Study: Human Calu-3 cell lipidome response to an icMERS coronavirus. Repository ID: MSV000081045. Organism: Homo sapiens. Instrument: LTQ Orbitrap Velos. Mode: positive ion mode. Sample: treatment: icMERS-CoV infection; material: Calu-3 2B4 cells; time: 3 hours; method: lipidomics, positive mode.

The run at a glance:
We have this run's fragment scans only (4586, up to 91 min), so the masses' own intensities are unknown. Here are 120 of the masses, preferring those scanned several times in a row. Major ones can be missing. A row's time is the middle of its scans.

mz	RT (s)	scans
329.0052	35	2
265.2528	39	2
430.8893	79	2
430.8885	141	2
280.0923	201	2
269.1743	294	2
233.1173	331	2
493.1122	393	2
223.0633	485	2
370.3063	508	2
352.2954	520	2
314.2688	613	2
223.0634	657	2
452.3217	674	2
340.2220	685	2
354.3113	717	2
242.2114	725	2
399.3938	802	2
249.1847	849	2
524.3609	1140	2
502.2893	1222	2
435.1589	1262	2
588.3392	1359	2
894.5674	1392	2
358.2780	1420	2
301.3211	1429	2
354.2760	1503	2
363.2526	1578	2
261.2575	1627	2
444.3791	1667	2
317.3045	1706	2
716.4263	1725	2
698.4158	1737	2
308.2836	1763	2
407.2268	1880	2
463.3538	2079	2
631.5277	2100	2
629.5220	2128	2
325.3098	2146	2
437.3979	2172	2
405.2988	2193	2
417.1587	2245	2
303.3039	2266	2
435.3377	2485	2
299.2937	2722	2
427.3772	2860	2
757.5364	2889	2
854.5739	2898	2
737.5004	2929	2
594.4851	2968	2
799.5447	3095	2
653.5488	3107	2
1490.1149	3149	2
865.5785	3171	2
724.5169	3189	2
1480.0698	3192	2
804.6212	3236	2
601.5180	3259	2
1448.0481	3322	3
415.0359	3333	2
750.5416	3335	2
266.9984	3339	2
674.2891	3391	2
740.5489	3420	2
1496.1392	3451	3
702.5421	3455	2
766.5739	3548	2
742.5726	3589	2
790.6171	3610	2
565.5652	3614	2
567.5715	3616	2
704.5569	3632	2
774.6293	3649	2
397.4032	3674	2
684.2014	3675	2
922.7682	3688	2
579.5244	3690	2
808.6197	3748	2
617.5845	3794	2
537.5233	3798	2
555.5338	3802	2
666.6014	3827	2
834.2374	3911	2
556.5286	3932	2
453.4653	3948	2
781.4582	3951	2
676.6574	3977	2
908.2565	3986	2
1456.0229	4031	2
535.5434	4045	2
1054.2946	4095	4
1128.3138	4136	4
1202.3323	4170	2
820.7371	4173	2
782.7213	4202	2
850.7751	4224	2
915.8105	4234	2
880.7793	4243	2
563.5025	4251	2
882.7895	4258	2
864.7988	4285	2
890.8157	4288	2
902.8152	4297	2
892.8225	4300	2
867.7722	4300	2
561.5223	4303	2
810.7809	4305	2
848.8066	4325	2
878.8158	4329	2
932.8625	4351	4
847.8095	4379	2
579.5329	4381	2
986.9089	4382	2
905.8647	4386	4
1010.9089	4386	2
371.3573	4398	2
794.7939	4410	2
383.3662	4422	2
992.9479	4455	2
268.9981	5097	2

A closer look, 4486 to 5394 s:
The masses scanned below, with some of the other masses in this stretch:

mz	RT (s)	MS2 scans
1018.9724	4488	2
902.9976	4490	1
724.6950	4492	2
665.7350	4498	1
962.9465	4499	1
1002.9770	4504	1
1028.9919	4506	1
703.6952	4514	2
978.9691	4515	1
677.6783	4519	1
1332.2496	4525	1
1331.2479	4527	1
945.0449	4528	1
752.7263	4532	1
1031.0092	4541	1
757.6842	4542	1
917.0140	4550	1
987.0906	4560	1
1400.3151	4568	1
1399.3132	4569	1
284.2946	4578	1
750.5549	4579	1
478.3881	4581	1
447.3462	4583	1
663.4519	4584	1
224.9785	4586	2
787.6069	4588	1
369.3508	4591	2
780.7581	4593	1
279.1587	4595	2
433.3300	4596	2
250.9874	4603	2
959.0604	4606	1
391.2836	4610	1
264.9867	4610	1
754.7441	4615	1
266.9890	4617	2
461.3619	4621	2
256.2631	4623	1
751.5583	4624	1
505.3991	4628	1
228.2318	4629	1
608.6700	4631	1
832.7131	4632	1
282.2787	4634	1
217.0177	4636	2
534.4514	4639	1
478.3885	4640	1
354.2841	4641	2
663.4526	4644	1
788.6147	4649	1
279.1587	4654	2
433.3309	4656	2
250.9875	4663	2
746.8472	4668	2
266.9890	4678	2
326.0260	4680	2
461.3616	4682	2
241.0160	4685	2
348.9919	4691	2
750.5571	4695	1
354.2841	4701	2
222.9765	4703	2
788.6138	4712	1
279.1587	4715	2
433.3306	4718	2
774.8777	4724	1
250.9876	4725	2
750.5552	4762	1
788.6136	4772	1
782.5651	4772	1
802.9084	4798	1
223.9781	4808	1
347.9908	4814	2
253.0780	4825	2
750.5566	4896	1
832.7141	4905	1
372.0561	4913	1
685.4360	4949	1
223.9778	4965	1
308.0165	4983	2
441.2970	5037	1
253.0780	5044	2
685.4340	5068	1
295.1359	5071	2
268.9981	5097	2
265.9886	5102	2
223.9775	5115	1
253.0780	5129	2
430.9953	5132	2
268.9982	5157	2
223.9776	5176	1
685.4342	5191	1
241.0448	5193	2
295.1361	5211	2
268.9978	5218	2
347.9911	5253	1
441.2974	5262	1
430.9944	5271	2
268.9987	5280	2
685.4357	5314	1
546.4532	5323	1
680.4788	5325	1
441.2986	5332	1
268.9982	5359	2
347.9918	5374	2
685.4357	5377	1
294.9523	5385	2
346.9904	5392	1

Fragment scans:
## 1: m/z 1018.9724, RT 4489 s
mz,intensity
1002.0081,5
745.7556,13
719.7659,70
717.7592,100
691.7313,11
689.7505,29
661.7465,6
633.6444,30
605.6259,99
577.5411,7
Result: Composition C65H128NO6+; not identified further. A better scan would help confirm this.

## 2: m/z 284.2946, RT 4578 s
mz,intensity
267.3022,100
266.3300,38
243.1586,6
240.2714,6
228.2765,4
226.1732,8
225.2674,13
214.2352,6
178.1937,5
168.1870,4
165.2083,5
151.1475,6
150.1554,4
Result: Ion formula probably C18H38NO+. Some main peaks are unassigned, so the spectrum may be mixed.

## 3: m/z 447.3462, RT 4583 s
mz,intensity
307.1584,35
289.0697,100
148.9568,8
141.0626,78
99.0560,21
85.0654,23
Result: Ion formula probably C28H47O4+. A better scan would help confirm this. Some main peaks are unassigned, so the spectrum may be mixed.

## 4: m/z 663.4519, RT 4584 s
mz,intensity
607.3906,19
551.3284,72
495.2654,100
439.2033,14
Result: [M+H]+ of C42H63O4P; best candidate, uncertain: Tris(2,4-di-tert-butylphenyl)phosphate, CC(C)(C)c1ccc(OP(=O)(Oc2ccc(C(C)(C)C)cc2C(C)(C)C)Oc2ccc(C(C)(C)C)cc2C(C)(C)C)c(C(C)(C)C)c1.
Peak formulas, by exact mass:
m/z 439.2033 C26H32O4P+
m/z 495.2654 C30H40O4P+
m/z 551.3284 C34H48O4P+
m/z 607.3906 C38H56O4P+
Possible structures for C42H63O4P [M+H]+ (probability):
Tris(2,4-di-tert-butylphenyl)phosphate, CC(C)(C)c1ccc(OP(=O)(Oc2ccc(C(C)(C)C)cc2C(C)(C)C)Oc2ccc(C(C)(C)C)cc2C(C)(C)C)c(C(C)(C)C)c1, p=0.54
tris(3,5-ditert-butylphenyl) phosphate, CC(C)(C)c1cc(OP(=O)(Oc2cc(C(C)(C)C)cc(C(C)(C)C)c2)Oc2cc(C(C)(C)C)cc(C(C)(C)C)c2)cc(C(C)(C)C)c1, p=0.04
not listed, p=0.42

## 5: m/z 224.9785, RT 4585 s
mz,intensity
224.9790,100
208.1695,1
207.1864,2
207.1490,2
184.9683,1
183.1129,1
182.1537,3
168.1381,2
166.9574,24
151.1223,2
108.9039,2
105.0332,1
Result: No confident match or formula.

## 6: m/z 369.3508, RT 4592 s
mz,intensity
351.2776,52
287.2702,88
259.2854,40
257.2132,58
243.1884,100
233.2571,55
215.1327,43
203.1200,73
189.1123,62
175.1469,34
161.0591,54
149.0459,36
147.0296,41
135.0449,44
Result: Composition C27H45+; not identified further. A better scan would help confirm this. Some main peaks are unassigned, so the spectrum may be mixed.

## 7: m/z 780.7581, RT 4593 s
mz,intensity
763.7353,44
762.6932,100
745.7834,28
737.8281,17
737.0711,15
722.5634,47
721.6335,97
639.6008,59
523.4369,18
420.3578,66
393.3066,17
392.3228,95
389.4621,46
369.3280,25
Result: Ion formula probably C53H98NO2+. Some main peaks are unassigned, so the spectrum may be mixed.

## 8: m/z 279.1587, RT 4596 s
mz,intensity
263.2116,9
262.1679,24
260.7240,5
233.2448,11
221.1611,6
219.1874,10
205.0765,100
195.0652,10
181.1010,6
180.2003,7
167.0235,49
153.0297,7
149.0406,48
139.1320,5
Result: Ion formula probably C16H23O4+. Some main peaks are unassigned, so the spectrum may be mixed.

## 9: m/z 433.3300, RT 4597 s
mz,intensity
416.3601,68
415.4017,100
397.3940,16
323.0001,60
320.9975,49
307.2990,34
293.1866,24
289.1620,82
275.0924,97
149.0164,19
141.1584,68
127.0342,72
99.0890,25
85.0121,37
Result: Ion formula probably C27H45O4+. Some main peaks are unassigned, so the spectrum may be mixed.

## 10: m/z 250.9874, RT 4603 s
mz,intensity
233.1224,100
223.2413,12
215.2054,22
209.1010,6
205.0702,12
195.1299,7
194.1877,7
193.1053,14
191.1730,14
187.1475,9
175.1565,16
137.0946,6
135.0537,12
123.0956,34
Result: Likely inorganic or metal-containing ion. A better scan would help confirm this.

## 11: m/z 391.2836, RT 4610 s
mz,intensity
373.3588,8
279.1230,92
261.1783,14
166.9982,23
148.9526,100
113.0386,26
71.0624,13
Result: Ion formula probably C24H39O4+. Some main peaks are unassigned, so the spectrum may be mixed.

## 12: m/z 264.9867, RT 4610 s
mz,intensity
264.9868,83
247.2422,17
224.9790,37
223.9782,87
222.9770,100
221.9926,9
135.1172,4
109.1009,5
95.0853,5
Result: Mass differences fit C2H2O to 222.9770.

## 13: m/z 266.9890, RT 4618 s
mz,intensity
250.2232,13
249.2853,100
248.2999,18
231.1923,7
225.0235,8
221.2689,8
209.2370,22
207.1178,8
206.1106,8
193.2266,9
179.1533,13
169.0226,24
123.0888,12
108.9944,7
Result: Likely inorganic or metal-containing ion. A better scan would help confirm this.

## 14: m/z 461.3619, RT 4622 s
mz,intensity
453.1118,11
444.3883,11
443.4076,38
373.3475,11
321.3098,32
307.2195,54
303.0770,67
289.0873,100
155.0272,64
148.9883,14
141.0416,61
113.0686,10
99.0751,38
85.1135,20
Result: Ion formula probably C29H49O4+. A better scan would help confirm this. Some main peaks are unassigned, so the spectrum may be mixed.

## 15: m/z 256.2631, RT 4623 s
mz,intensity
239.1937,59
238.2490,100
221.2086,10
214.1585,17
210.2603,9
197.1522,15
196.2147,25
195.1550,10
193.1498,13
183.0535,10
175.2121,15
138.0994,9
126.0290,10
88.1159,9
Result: Ion formula probably C16H34NO+. Some main peaks are unassigned, so the spectrum may be mixed.

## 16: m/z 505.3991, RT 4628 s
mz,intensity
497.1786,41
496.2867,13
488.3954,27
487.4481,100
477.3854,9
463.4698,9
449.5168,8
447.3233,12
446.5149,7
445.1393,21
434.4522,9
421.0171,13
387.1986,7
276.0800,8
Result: Ion formula probably C30H53N2O4+. A better scan would help confirm this. Some main peaks are unassigned, so the spectrum may be mixed.

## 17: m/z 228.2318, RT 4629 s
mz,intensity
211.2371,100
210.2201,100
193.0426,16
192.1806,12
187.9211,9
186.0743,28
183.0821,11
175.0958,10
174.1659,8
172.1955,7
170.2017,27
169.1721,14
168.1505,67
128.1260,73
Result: Ion formula probably C14H30NO+. A better scan would help confirm this. Some main peaks are unassigned, so the spectrum may be mixed.

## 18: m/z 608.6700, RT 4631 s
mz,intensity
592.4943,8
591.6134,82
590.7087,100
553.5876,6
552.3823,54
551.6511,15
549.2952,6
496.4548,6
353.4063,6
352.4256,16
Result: Likely inorganic or metal-containing ion.

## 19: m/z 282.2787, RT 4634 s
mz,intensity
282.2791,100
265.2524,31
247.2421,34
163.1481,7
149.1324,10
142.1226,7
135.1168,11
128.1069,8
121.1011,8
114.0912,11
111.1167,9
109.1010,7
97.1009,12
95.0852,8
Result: Tentatively the lipid FA 18:1 amide (C18H35NO, [M+H]+).
Peak formulas, by exact mass:
m/z 95.0852 C7H11+
m/z 97.1009 C7H13+
m/z 109.1010 C8H13+
m/z 111.1167 C8H15+
m/z 114.0912 C6H12NO+
m/z 121.1011 C9H13+
m/z 128.1069 C7H14NO+
m/z 135.1168 C10H15+
m/z 142.1226 C8H16NO+
m/z 149.1324 C11H17+
m/z 247.2421 C18H31+
m/z 265.2524 C18H33O+
m/z 282.2791 C18H36NO+ (precursor)

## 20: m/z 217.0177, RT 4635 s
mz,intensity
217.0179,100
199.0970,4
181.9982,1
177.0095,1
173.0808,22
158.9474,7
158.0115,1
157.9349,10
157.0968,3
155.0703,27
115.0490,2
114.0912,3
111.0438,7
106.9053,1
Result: Low-mass fragments fit 111.0438 C6H7O2+.

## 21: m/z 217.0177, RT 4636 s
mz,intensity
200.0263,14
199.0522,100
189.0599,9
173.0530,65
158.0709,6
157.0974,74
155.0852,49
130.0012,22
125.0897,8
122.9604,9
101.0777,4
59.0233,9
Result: Not annotated.

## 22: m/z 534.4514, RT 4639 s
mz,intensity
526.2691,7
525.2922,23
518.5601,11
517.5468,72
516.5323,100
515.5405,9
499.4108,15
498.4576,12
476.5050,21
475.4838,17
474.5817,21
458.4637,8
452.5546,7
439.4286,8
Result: Ion formula probably C33H60NO4+. Some main peaks are unassigned, so the spectrum may be mixed.

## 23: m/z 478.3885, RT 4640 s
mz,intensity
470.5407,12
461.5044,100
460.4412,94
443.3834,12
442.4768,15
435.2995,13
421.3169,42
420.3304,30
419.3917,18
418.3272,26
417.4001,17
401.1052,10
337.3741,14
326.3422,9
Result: Ion formula probably C29H52NO4+. Some main peaks are unassigned, so the spectrum may be mixed.

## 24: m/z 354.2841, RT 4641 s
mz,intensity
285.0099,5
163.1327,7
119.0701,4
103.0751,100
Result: Low-mass fragments fit 163.1327 C8H19O3+, 103.0751 C5H11O2+.

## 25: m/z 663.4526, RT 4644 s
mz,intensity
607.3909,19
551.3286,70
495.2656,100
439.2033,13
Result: [M+H]+ of C42H63O4P; best candidate, uncertain: Tris(2,4-di-tert-butylphenyl)phosphate, CC(C)(C)c1ccc(OP(=O)(Oc2ccc(C(C)(C)C)cc2C(C)(C)C)Oc2ccc(C(C)(C)C)cc2C(C)(C)C)c(C(C)(C)C)c1.
Peak formulas, by exact mass:
m/z 439.2033 C26H32O4P+
m/z 495.2656 C30H40O4P+
m/z 551.3286 C34H48O4P+
m/z 607.3909 C38H56O4P+
Possible structures for C42H63O4P [M+H]+ (probability):
Tris(2,4-di-tert-butylphenyl)phosphate, CC(C)(C)c1ccc(OP(=O)(Oc2ccc(C(C)(C)C)cc2C(C)(C)C)Oc2ccc(C(C)(C)C)cc2C(C)(C)C)c(C(C)(C)C)c1, p=0.54
tris(3,5-ditert-butylphenyl) phosphate, CC(C)(C)c1cc(OP(=O)(Oc2cc(C(C)(C)C)cc(C(C)(C)C)c2)Oc2cc(C(C)(C)C)cc(C(C)(C)C)c2)cc(C(C)(C)C)c1, p=0.04
not listed, p=0.42

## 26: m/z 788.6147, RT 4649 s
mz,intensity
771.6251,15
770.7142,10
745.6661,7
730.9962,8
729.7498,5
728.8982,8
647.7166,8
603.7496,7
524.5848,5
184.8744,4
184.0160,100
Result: Probably PC 36:1, C44H86NO8P, as [M+H]+.
Peak formulas, by exact mass:
m/z 184.0160 C7H7NO3P+

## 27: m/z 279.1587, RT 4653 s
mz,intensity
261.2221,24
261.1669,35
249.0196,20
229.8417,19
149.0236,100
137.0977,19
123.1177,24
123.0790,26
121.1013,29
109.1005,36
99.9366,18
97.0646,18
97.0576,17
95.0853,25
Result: [M+H]+ of C16H22O4; a weak lead is Dibutyl phthalate, CCCCOC(=O)c1ccccc1C(=O)OCCCC or something close to it. Likely class: Benzene and substituted derivatives.
Peak formulas, by exact mass:
m/z 95.0853 C7H11+
m/z 97.0646 C6H9O+
m/z 109.1005 C8H13+
m/z 121.1013 C9H13+
m/z 123.1177 C9H15+
m/z 149.0236 C8H5O3+
Possible structures for C16H22O4 [M+H]+ (probability):
Dibutyl phthalate, CCCCOC(=O)c1ccccc1C(=O)OCCCC, p=0.09
Octyl hydrogen phthalate, CCCCCCCCOC(=O)c1ccccc1C(=O)O, p=0.03
Diisobutyl phthalate, CC(C)COC(=O)c1ccccc1C(=O)OCC(C)C, p=0.03
not listed, p=0.85

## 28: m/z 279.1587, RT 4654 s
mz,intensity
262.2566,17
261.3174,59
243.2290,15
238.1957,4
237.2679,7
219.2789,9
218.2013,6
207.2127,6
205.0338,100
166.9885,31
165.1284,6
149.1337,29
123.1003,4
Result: Composition C16H23O4+; not identified further. A better scan would help confirm this. Some main peaks are unassigned, so the spectrum may be mixed.

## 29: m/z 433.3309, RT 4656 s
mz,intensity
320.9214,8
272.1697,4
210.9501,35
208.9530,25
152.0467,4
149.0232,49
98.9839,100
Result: Ion formula probably C27H45O4+. A better scan would help confirm this. Some main peaks are unassigned, so the spectrum may be mixed.

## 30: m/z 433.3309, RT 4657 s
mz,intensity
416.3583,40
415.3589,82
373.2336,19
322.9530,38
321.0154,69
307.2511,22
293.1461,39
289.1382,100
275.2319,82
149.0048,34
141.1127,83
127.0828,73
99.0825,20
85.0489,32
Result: Ion formula probably C27H45O4+. A better scan would help confirm this. Some main peaks are unassigned, so the spectrum may be mixed.

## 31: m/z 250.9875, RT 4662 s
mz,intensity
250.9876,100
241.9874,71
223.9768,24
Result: Likely inorganic or metal-containing ion.

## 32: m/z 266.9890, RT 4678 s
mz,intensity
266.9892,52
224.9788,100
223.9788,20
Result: Likely inorganic or metal-containing ion.

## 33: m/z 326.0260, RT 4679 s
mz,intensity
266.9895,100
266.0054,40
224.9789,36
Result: Tentative formulas, best first: C12H12N3O4S2+ 0.83; C14H7F3NO5+ 0.17. The first would be C12H11N3O4S2 as [M+H]+. If C12H12N3O4S2+: assigned ions: 266.9895 C10H7N2O3S2+, 266.0054 C10H8N3O2S2+, 224.9789 C8H5N2O2S2+. Mass differences fit C2H4O2 to 266.0054.

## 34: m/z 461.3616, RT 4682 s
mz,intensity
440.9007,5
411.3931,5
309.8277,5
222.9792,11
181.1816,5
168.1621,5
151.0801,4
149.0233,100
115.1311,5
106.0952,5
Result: Ion formula probably C29H49O4+.
Peak formulas, by exact mass:
m/z 149.0233 C8H5O3+
Possible structures for C29H48O4 [M+H]+ (probability):
1-O-decyl 2-O-undecyl benzene-1,2-dicarboxylate, CCCCCCCCCCCOC(=O)c1ccccc1C(=O)OCCCCCCCCCC, p=0.17
1-O-decyl 2-O-(9-methyldecyl) benzene-1,2-dicarboxylate, CCCCCCCCCCOC(=O)c1ccccc1C(=O)OCCCCCCCCC(C)C, p=0.07
1-O-hexadecyl 2-O-(3-methylbutyl) benzene-1,2-dicarboxylate, CCCCCCCCCCCCCCCCOC(=O)c1ccccc1C(=O)OCCC(C)C, p=0.04
2-O-(8-methylnonyl) 1-O-undecyl benzene-1,2-dicarboxylate, CCCCCCCCCCCOC(=O)c1ccccc1C(=O)OCCCCCCCC(C)C, p=0.04
2-O-hexan-3-yl 1-O-pentadecyl benzene-1,2-dicarboxylate, CCCCCCCCCCCCCCCOC(=O)c1ccccc1C(=O)OC(CC)CCC, p=0.04
not listed, p=0.64

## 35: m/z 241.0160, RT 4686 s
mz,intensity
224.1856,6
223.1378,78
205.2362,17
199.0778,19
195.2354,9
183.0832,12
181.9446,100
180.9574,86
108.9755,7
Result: Likely inorganic or metal-containing ion. A better scan would help confirm this.

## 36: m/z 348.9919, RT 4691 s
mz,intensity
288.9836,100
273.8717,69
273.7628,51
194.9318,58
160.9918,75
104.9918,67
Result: Likely inorganic or metal-containing ion.

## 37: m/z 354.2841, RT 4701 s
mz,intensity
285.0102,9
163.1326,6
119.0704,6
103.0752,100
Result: Low-mass fragments fit 163.1326 C8H19O3+, 119.0704 C5H11O3+, 103.0752 C5H11O2+.

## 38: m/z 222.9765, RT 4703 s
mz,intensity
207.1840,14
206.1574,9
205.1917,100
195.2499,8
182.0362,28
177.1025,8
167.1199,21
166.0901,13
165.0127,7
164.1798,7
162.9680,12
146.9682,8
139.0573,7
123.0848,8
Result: Likely inorganic or metal-containing ion. A better scan would help confirm this.

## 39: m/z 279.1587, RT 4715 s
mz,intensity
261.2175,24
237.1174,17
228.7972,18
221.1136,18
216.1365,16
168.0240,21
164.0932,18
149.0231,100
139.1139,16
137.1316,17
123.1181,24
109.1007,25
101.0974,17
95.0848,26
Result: Ion C16H23O4+, likely [M+H]+ of C16H22O4; structure open.

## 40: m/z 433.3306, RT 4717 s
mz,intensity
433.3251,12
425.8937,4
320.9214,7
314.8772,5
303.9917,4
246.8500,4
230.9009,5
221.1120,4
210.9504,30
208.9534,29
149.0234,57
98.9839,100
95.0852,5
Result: Ion formula probably C27H45O4+. A better scan would help confirm this. Some main peaks are unassigned, so the spectrum may be mixed.

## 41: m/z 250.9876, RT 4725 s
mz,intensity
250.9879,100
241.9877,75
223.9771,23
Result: Likely inorganic or metal-containing ion.

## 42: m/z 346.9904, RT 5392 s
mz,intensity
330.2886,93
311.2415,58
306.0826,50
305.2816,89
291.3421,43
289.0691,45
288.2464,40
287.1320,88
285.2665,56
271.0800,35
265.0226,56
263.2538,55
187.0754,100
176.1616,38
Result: Not annotated.

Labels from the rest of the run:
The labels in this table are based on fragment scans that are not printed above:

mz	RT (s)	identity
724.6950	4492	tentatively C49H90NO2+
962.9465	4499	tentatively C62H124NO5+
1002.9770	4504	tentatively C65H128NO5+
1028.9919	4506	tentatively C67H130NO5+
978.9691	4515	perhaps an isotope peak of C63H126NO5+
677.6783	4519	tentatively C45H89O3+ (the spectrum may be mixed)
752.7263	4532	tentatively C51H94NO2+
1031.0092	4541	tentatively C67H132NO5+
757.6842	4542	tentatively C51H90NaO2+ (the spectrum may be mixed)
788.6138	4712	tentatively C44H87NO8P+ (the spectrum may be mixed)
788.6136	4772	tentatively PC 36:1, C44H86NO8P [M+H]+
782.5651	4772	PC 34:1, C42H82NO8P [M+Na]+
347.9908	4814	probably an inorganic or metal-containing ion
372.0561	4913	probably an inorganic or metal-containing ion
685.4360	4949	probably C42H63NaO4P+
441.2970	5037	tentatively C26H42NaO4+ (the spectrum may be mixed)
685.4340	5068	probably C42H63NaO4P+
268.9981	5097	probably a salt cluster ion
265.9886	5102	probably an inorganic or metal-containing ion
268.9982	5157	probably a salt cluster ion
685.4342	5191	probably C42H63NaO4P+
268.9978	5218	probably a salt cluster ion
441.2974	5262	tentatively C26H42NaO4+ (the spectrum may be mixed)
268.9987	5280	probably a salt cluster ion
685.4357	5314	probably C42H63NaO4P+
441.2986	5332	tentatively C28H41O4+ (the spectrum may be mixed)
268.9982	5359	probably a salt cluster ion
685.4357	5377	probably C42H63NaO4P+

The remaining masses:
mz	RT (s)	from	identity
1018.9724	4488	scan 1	probably C65H128NO6+
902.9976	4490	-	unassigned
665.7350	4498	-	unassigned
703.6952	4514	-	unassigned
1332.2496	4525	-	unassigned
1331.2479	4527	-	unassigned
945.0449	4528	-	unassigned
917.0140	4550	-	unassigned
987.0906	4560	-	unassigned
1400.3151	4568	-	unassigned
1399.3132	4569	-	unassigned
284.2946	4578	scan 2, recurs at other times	tentatively C18H38NO+ (the spectrum may be mixed) (perhaps background, or a peak's tail)
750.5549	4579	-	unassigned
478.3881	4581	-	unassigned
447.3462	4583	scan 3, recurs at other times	tentatively C28H47O4+ (the spectrum may be mixed) (perhaps background, or a peak's tail)
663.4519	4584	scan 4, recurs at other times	tentatively Tris(2,4-di-tert-butylphenyl)phosphate, C42H63O4P [M+H]+, usually a lab contaminant (perhaps background, or a peak's tail)
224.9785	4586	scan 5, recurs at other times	unassigned (perhaps background, or a peak's tail)
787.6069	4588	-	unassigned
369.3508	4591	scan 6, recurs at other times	probably C27H45+ (the spectrum may be mixed) (perhaps background, or a peak's tail)
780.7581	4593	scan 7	tentatively C53H98NO2+ (the spectrum may be mixed)
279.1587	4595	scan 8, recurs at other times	tentatively C16H23O4+ (the spectrum may be mixed) (perhaps background, or a peak's tail)
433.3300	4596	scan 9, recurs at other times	tentatively C27H45O4+ (the spectrum may be mixed) (perhaps background, or a peak's tail)
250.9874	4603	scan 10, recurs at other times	probably an inorganic or metal-containing ion (perhaps background, or a peak's tail)
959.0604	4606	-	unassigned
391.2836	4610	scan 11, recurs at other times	tentatively C24H39O4+ (the spectrum may be mixed) (perhaps background, or a peak's tail)
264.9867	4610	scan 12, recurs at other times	unassigned (perhaps background, or a peak's tail)
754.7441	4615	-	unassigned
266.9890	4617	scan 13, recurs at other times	probably an inorganic or metal-containing ion (perhaps background, or a peak's tail)
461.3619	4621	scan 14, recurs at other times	tentatively C29H49O4+ (the spectrum may be mixed) (perhaps background, or a peak's tail)
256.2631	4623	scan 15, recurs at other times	tentatively C16H34NO+ (the spectrum may be mixed) (perhaps background, or a peak's tail)
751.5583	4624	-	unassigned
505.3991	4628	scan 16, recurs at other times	tentatively C30H53N2O4+ (the spectrum may be mixed) (perhaps background, or a peak's tail)
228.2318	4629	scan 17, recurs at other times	tentatively C14H30NO+ (the spectrum may be mixed) (perhaps background, or a peak's tail)
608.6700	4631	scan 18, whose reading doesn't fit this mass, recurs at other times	unassigned (perhaps background, or a peak's tail)
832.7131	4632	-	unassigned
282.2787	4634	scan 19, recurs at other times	tentatively FA 18:1 amide, C18H35NO [M+H]+, usually a lab contaminant (perhaps background, or a peak's tail)
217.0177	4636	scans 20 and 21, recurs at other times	unassigned (perhaps background, or a peak's tail)
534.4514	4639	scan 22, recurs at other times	tentatively C33H60NO4+ (the spectrum may be mixed) (perhaps background, or a peak's tail)
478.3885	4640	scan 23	tentatively C29H52NO4+ (the spectrum may be mixed)
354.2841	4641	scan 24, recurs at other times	unassigned (perhaps background, or a peak's tail)
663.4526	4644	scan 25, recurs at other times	tentatively Tris(2,4-di-tert-butylphenyl)phosphate, C42H63O4P [M+H]+, usually a lab contaminant (perhaps background, or a peak's tail)
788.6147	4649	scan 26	likely PC 36:1, C44H86NO8P [M+H]+
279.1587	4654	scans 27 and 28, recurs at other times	tentatively Dibutyl phthalate or an isomer, C16H22O4 [M+H]+, usually a lab contaminant (perhaps background, or a peak's tail)
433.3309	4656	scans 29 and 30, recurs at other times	tentatively C27H45O4+ (the spectrum may be mixed) (perhaps background, or a peak's tail)
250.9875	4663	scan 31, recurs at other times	probably an inorganic or metal-containing ion (perhaps background, or a peak's tail)
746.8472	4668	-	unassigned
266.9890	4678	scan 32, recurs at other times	probably an inorganic or metal-containing ion (perhaps background, or a peak's tail)
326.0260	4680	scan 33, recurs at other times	unassigned (perhaps background, or a peak's tail)
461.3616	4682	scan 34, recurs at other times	tentatively C29H49O4+ (perhaps background, or a peak's tail)
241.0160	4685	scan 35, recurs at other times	probably an inorganic or metal-containing ion (perhaps background, or a peak's tail)
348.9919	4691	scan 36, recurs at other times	probably an inorganic or metal-containing ion (perhaps background, or a peak's tail)
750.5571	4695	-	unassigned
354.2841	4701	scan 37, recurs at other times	unassigned (perhaps background, or a peak's tail)
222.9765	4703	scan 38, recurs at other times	probably an inorganic or metal-containing ion (perhaps background, or a peak's tail)
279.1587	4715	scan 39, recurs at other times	probably C16H22O4 [M+H]+ (perhaps background, or a peak's tail)
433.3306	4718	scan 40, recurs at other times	tentatively C27H45O4+ (the spectrum may be mixed) (perhaps background, or a peak's tail)
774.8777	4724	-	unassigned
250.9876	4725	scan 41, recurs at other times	probably an inorganic or metal-containing ion (perhaps background, or a peak's tail)
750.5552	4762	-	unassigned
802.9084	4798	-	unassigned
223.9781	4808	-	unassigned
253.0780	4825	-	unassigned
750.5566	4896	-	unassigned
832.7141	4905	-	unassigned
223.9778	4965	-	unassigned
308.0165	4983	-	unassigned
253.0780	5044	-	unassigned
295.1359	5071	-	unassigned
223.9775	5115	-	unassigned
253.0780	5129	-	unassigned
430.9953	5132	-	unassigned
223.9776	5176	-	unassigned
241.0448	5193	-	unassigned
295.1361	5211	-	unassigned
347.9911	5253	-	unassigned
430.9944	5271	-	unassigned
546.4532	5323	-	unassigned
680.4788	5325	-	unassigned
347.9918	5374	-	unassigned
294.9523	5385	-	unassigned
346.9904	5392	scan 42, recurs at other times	unassigned (perhaps background, or a peak's tail)